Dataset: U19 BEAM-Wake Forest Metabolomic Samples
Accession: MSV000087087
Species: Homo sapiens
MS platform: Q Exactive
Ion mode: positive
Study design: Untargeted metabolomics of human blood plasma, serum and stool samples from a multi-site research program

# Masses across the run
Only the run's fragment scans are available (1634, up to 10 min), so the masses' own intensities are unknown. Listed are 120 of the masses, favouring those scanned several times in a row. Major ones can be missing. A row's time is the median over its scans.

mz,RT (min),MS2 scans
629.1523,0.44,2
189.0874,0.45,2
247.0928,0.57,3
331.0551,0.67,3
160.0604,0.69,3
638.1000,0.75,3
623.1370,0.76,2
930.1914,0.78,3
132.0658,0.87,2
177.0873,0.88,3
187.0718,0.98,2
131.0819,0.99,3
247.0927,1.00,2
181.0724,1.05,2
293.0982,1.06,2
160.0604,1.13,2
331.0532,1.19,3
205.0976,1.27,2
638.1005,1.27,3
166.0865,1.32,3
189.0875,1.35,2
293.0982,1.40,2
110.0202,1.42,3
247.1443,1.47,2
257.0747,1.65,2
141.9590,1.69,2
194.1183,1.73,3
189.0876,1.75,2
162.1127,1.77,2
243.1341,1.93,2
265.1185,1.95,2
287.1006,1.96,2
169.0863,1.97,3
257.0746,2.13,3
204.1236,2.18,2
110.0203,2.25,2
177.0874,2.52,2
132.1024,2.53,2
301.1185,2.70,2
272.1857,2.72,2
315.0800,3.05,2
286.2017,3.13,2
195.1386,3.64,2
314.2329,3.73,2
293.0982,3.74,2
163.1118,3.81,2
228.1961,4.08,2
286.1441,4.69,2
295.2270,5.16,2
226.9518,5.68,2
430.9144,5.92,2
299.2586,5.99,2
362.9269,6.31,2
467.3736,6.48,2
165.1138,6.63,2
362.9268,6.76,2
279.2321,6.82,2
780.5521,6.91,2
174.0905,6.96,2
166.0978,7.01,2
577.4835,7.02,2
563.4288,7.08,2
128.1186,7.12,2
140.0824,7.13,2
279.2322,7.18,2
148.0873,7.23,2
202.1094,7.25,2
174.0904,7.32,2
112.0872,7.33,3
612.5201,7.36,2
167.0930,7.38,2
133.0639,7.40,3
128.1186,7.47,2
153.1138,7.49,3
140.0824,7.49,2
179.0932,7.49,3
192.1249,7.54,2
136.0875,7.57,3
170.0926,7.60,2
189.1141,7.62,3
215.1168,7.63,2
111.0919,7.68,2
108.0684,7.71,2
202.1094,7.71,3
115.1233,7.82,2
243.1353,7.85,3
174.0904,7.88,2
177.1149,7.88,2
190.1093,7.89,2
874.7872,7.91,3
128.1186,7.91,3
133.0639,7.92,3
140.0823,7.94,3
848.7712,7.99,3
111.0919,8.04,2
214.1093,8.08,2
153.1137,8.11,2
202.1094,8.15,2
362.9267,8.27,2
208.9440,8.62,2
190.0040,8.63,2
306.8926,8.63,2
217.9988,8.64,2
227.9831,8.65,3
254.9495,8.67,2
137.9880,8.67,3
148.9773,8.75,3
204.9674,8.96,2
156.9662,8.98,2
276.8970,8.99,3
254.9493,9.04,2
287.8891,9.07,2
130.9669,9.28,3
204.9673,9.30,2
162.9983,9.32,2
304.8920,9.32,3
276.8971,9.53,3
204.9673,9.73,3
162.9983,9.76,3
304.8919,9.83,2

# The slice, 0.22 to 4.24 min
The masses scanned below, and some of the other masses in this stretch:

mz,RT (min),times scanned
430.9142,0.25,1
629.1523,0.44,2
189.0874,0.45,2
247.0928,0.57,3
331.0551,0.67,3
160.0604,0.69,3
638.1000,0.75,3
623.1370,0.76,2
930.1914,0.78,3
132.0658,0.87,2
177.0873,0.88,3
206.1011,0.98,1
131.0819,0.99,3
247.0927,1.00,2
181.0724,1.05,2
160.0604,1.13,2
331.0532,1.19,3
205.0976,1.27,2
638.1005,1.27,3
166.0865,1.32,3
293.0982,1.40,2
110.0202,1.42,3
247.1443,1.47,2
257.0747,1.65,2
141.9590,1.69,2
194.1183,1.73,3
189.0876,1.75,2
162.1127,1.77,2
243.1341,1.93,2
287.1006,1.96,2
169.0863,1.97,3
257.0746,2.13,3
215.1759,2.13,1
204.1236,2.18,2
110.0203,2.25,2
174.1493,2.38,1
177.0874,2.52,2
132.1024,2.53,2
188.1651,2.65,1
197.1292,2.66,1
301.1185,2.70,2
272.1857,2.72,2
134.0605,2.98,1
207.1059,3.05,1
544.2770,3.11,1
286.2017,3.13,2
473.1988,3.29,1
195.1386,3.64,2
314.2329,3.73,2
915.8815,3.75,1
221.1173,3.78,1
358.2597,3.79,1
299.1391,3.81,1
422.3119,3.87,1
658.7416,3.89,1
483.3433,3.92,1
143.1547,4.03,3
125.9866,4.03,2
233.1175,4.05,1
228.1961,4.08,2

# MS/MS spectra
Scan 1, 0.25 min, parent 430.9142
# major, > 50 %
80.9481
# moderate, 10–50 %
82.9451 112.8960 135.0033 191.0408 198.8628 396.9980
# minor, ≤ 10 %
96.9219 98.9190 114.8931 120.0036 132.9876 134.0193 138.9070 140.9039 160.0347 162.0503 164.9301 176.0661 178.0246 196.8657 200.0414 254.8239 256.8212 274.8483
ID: Likely salt cluster ion.

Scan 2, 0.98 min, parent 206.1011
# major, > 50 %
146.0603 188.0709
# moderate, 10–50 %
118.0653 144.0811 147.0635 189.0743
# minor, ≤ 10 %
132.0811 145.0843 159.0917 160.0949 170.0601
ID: [M+H]+ of C11H12N2O2, probably Tryptophan, NC(Cc1c[nH]c2ccccc12)C(=O)O. Class: Indoles and derivatives. The selected precursor is its M+1 isotope peak.

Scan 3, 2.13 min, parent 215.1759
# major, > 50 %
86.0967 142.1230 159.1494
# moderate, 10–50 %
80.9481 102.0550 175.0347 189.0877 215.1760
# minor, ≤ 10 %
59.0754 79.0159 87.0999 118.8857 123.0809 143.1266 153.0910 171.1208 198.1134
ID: [M+H]+ of C11H22N2O2, probably N-[5-(propanoylamino)pentyl]propanamide, CCC(=O)NCCCCCNC(=O)CC. Class: Carboxylic acids and derivatives.
Peak formulas, by exact mass:
86.0967 C5H12N+
102.0550 C4H8NO2+
123.0809 C8H11O+
142.1230 C8H16NO+
159.1494 C8H19N2O+
215.1760 precursor
Chance of each structure for C11H22N2O2 [M+H]+:
N-[5-(propanoylamino)pentyl]propanamide, CCC(=O)NCCCCCNC(=O)CC, p=0.71
something else, p=0.29

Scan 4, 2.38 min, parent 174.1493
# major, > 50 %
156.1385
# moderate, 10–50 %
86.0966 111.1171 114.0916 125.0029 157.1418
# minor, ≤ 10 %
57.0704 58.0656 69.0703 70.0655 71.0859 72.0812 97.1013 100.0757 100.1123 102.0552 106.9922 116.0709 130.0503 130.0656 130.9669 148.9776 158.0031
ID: Ion C9H20NO2+, likely [M+H]+ of C9H19NO2; structure open.
Peak formulas, by exact mass:
57.0704 C4H9+
58.0656 C3H8N+
69.0703 C5H9+
70.0655 C4H8N+
86.0966 C5H12N+
100.1123 C6H14N+
102.0552 C4H8NO2+
111.1171 C8H15+
114.0916 C6H12NO+
156.1385 C9H18NO+

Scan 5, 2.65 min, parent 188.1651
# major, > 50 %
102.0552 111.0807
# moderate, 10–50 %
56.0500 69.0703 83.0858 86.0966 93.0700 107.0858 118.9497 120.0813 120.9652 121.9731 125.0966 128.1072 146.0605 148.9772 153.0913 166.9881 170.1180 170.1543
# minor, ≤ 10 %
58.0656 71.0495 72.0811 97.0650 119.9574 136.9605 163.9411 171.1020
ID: Best ion formula, uncertain: C10H22NO2+.
Peak formulas, by exact mass:
56.0500 C3H6N+
58.0656 C3H8N+
69.0703 C5H9+
71.0495 C4H7O+
72.0811 C4H10N+
83.0858 C6H11+
86.0966 C5H12N+
93.0700 C7H9+
97.0650 C6H9O+
102.0552 C4H8NO2+
107.0858 C8H11+
111.0807 C7H11O+
125.0966 C8H13O+
128.1072 C7H14NO+
170.1543 C10H20NO+

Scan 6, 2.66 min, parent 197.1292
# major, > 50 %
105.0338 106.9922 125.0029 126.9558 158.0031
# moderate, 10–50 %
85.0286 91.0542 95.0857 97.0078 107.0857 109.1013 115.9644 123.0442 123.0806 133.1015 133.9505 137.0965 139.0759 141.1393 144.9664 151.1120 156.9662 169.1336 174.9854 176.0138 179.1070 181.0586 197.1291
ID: Losses from the precursor: CO to 169.1336. Low-mass fragments fit 169.1336 C9H17N2O+, 151.1120 C10H15O+, 141.1393 C8H17N2+, 139.0759 C8H11O2+, 137.0965 C9H13O+, 133.1015 C10H13+, 123.0806 C8H11O+, 123.0442 C7H7O2+, 109.1013 C8H13+, 107.0857 C8H11+, 95.0857 C7H11+, 91.0542 C7H7+, 85.0286 C4H5O2+. Often a marker: 91.0542 (benzyl or tropylium); isomers are possible.

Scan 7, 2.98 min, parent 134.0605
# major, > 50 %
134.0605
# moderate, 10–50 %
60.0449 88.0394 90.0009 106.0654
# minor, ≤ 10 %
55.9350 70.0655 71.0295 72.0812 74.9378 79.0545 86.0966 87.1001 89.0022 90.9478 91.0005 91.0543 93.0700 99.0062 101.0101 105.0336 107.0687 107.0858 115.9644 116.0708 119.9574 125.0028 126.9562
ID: Ion C8H8NO+, likely [M+H]+ of C8H7NO; structure open.

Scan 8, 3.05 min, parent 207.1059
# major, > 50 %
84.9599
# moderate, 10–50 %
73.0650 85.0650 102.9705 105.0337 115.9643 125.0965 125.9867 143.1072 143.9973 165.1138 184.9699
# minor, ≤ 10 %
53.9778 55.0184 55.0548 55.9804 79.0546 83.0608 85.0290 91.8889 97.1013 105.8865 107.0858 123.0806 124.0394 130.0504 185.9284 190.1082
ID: Probably not a sample metabolite as such: calcium adduct ion, CaC11H19O+.

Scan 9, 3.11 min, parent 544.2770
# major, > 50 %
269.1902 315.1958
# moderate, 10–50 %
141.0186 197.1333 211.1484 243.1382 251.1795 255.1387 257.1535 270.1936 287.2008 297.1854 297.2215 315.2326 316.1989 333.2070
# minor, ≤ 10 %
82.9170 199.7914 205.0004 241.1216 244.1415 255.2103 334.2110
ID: Low-mass fragments fit 141.0186 C6H5O4+.

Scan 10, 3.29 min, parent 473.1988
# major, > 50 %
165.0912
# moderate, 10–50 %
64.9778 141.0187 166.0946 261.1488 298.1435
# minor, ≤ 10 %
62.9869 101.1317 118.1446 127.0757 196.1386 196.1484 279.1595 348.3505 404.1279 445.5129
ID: Ion C20H34NaO11+, likely [M+Na]+ of C20H34O11; structure open. Class: Carboxylic acids and derivatives. Another ion of the same compound would help confirm this.
Peak formulas, by exact mass:
101.1317 C7H17+
127.0757 C7H11O2+
141.0187 C6H5O4+
165.0912 C10H13O2+
279.1595 C16H23O4+

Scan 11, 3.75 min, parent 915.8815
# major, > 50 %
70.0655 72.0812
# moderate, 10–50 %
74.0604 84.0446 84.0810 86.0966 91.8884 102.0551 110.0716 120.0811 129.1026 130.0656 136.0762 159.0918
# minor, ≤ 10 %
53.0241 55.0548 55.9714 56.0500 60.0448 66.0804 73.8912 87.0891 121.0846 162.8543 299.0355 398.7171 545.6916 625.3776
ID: Low-mass fragments fit 159.0918 C10H11N2+, 136.0762 C8H10NO+, 130.0656 C9H8N+, 129.1026 C6H13N2O+, 120.0811 C8H10N+, 110.0716 C5H8N3+, 102.0551 C4H8NO2+, 86.0966 C5H12N+, 84.0810 C5H10N+, 84.0446 C4H6NO+, 74.0604 C3H8NO+, 72.0812 C4H10N+, 70.0655 C4H8N+, 60.0448 C2H6NO+, 56.0500 C3H6N+, 55.0548 C4H7+. Often a marker: 159.0918 (tryptophan immonium), 136.0762 (tyrosine immonium), 130.0656 (indole methylene); isomers are possible.

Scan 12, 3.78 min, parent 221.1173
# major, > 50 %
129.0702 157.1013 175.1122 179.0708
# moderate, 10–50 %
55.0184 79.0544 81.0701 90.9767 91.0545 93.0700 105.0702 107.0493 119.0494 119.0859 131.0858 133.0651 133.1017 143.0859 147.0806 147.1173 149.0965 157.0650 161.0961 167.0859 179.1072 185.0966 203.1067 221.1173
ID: Ion formula C13H17O3+; adduct and structure open.
Peak formulas, by exact mass:
55.0184 C3H3O+
79.0544 C6H7+
81.0701 C6H9+
91.0545 C7H7+
93.0700 C7H9+
105.0702 C8H9+
107.0493 C7H7O+
119.0494 C8H7O+
119.0859 C9H11+
129.0702 C10H9+
131.0858 C10H11+
133.0651 C9H9O+
133.1017 C10H13+
143.0859 C11H11+
147.0806 C10H11O+
147.1173 C11H15+
149.0965 C10H13O+
157.0650 C11H9O+
157.1013 C12H13+
161.0961 C11H13O+
167.0859 C13H11+
175.1122 C12H15O+
179.0708 C10H11O3+
179.1072 C11H15O2+
185.0966 C13H13O+
203.1067 C13H15O2+
221.1173 precursor

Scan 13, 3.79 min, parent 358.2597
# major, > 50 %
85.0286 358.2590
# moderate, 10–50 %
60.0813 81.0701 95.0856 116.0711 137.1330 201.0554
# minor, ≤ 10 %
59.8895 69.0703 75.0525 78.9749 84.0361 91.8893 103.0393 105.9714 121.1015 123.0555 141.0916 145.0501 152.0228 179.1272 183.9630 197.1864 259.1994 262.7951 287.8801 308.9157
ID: Level 3: CAR 12:1;O | C19H35NO5 | [M+H]+. The places of the oxygens and of any double bond are not determined.
Peak formulas, by exact mass:
60.0813 C3H10N+
69.0703 C5H9+
81.0701 C6H9+
85.0286 C4H5O2+
95.0856 C7H11+
103.0393 C4H7O3+
116.0711 C5H10NO2+
121.1015 C9H13+
137.1330 C10H17+
141.0916 C8H13O2+
145.0501 C6H9O4+
179.1272 C8H19O4+
358.2590 precursor

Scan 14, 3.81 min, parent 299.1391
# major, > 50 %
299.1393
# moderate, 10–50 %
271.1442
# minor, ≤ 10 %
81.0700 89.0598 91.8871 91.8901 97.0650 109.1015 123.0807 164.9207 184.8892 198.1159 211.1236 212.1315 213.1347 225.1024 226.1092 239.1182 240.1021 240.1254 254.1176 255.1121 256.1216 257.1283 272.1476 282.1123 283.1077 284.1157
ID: Best ion formula, uncertain: C17H19N2O3+.
Peak formulas, by exact mass:
81.0700 C6H9+
97.0650 C6H9O+
109.1015 C8H13+
123.0807 C8H11O+
198.1159 C13H14N2+•
211.1236 C14H15N2+
212.1315 C14H16N2+•
225.1024 C14H13N2O+
239.1182 C15H15N2O+
240.1021 C15H14NO2+
240.1254 C15H16N2O+•
254.1176 C16H16NO2+
257.1283 C15H17N2O2+
271.1442 C16H19N2O2+
282.1123 C17H16NO3+
283.1077 C16H15N2O3+
284.1157 C16H16N2O3+•
299.1393 precursor

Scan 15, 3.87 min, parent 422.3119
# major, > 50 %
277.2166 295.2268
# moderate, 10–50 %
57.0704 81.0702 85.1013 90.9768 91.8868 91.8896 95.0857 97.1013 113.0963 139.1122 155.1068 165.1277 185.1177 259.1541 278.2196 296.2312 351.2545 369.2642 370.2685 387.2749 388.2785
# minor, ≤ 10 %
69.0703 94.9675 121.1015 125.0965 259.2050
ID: Ion C21H44NO7+, likely [M+NH4]+ of C21H40O7; structure open. Class: Fatty Acyls.
Peak formulas, by exact mass:
57.0704 C4H9+
69.0703 C5H9+
81.0702 C6H9+
85.1013 C6H13+
95.0857 C7H11+
97.1013 C7H13+
113.0963 C7H13O+
121.1015 C9H13+
125.0965 C8H13O+
139.1122 C9H15O+
155.1068 C9H15O2+
165.1277 C11H17O+
185.1177 C10H17O3+
277.2166 C18H29O2+
295.2268 C18H31O3+
351.2545 C21H35O4+
369.2642 C21H37O5+
387.2749 C21H39O6+

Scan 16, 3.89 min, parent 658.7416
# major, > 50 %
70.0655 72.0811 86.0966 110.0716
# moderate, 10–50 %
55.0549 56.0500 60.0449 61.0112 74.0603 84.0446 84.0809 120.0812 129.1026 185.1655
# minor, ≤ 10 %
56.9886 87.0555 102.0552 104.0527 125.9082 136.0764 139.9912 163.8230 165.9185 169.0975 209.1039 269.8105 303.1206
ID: Low-mass fragments fit 169.0975 C8H13N2O2+, 136.0764 C8H10NO+, 129.1026 C6H13N2O+, 120.0812 C8H10N+, 110.0716 C5H8N3+, 102.0552 C4H8NO2+, 87.0555 C3H7N2O+, 86.0966 C5H12N+, 84.0809 C5H10N+, 84.0446 C4H6NO+, 74.0603 C3H8NO+, 72.0811 C4H10N+, 70.0655 C4H8N+, 60.0449 C2H6NO+, 56.0500 C3H6N+. Often a marker: 120.0812 (phenylalanine immonium), 110.0716 (histidine immonium), 86.0966 (leucine or isoleucine immonium); isomers are possible.

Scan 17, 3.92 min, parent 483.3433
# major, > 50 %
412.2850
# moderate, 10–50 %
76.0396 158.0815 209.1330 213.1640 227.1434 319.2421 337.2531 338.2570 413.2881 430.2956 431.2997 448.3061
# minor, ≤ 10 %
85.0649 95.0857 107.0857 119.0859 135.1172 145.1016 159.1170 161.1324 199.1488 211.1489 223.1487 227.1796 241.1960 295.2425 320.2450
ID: Formula C26H43NO6, ion [M+NH4]+. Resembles glycocholic acid (N(CC(=O)O)=C(O)CCC(C)C1CCC2C3C(O)CC4CC(O)CCC4(C)C3CC(O)C12C) but not peak for peak; possibly an isomer. Class: Lipids and lipid-like molecules / Steroids and steroid derivatives.
Peak formulas, by exact mass:
76.0396 C2H6NO2+
85.0649 C5H9O+
95.0857 C7H11+
107.0857 C8H11+
145.1016 C11H13+
158.0815 C7H12NO3+
159.1170 C12H15+
161.1324 C12H17+
199.1488 C15H19+
209.1330 C16H17+
211.1489 C16H19+
213.1640 C16H21+
223.1487 C17H19+
227.1434 C16H19O+
227.1796 C17H23+
241.1960 C18H25+
319.2421 C24H31+
337.2531 C24H33O+
412.2850 C26H38NO3+
430.2956 C26H40NO4+

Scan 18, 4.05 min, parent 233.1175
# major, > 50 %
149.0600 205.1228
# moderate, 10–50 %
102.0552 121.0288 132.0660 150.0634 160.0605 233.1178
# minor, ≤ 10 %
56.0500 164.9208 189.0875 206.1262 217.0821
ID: Tentatively 5-(4-ethoxyphenyl)-3-methyl-5-oxopentanoic acid, CCOc1ccc(C(=O)CC(C)CC(=O)O)cc1 (C14H18O4, [M+H-H2O]+). Class: Organooxygen compounds.
Peak formulas, by exact mass:
121.0288 C7H5O2+
149.0600 C9H9O2+
205.1228 C13H17O2+
233.1178 precursor
Chance of each structure for C14H18O4 [M+H-H2O]+:
5-(4-ethoxyphenyl)-3-methyl-5-oxopentanoic acid, CCOc1ccc(C(=O)CC(C)CC(=O)O)cc1, p=0.53
something else, p=0.47

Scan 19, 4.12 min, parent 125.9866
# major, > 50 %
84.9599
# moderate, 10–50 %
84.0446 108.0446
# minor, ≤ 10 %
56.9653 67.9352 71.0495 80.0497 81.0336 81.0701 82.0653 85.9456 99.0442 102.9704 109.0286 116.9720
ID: Probably not a sample metabolite as such: calcium adduct ion, CaC3H4NO2+.

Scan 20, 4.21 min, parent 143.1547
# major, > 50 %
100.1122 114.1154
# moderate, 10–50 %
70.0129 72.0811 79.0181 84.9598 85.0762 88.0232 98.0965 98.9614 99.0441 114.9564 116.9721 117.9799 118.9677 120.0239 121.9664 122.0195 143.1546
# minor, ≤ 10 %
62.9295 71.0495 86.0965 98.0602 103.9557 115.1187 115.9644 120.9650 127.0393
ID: Ion C8H19N2+, likely [M+H]+ of C8H18N2; structure open. Some main peaks are unassigned, so the spectrum may be mixed.

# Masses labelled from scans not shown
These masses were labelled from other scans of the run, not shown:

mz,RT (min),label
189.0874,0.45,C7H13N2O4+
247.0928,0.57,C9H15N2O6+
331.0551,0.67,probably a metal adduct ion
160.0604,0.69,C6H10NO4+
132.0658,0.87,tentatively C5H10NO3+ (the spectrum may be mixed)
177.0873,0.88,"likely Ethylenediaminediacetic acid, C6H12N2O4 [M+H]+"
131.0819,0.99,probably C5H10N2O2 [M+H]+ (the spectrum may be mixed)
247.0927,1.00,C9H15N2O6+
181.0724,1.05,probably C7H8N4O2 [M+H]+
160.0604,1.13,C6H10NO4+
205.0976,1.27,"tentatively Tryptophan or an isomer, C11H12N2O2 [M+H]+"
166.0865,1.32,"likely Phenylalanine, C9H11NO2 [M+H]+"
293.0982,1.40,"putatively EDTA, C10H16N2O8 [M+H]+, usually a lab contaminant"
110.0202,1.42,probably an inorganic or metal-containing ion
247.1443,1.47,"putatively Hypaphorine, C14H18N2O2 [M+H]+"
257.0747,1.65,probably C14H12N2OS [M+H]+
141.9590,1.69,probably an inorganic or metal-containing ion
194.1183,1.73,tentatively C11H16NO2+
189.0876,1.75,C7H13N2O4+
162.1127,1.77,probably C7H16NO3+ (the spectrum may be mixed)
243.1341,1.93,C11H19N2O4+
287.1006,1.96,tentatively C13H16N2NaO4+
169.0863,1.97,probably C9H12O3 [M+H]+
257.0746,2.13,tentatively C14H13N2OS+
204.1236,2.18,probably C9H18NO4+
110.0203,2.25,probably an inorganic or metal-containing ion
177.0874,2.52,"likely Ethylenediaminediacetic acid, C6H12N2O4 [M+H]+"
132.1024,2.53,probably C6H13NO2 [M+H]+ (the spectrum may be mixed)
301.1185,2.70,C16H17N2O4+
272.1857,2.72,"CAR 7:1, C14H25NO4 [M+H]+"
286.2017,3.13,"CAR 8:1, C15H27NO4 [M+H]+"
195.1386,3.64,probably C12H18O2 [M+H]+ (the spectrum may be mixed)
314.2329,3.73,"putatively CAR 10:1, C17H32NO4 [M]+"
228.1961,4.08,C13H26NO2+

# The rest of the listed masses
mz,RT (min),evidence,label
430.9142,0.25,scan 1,probably a salt cluster ion
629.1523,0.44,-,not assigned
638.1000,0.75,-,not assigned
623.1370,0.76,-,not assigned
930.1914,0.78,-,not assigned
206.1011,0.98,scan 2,perhaps an isotope peak of C11H13N2O2+
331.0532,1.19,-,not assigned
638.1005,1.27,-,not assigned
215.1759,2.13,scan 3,"likely N-[5-(propanoylamino)pentyl]propanamide, C11H22N2O2 [M+H]+, usually a lab contaminant"
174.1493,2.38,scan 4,probably C9H19NO2 [M+H]+
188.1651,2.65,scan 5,tentatively C10H22NO2+
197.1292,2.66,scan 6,not assigned
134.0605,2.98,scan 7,probably C8H7NO [M+H]+
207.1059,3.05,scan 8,probably a calcium adduct ion
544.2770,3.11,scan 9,not assigned
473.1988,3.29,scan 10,probably C20H34O11 [M+Na]+
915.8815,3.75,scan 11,not assigned
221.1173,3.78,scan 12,C13H17O3+
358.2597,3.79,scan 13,"CAR 12:1;O, C19H35NO5 [M+H]+"
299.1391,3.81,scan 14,tentatively C17H19N2O3+
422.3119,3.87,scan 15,probably C21H40O7 [M+NH4]+
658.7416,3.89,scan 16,not assigned
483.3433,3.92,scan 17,"tentatively glycocholic acid or an isomer, C26H43NO6 [M+NH4]+"
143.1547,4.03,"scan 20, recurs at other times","probably C8H18N2 [M+H]+ (the spectrum may be mixed) (perhaps background, or a peak's tail)"
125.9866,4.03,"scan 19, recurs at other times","probably a calcium adduct ion (perhaps background, or a peak's tail)"
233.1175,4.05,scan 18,"tentatively 5-(4-ethoxyphenyl)-3-methyl-5-oxopentanoic acid, C14H18O4 [M+H-H2O]+"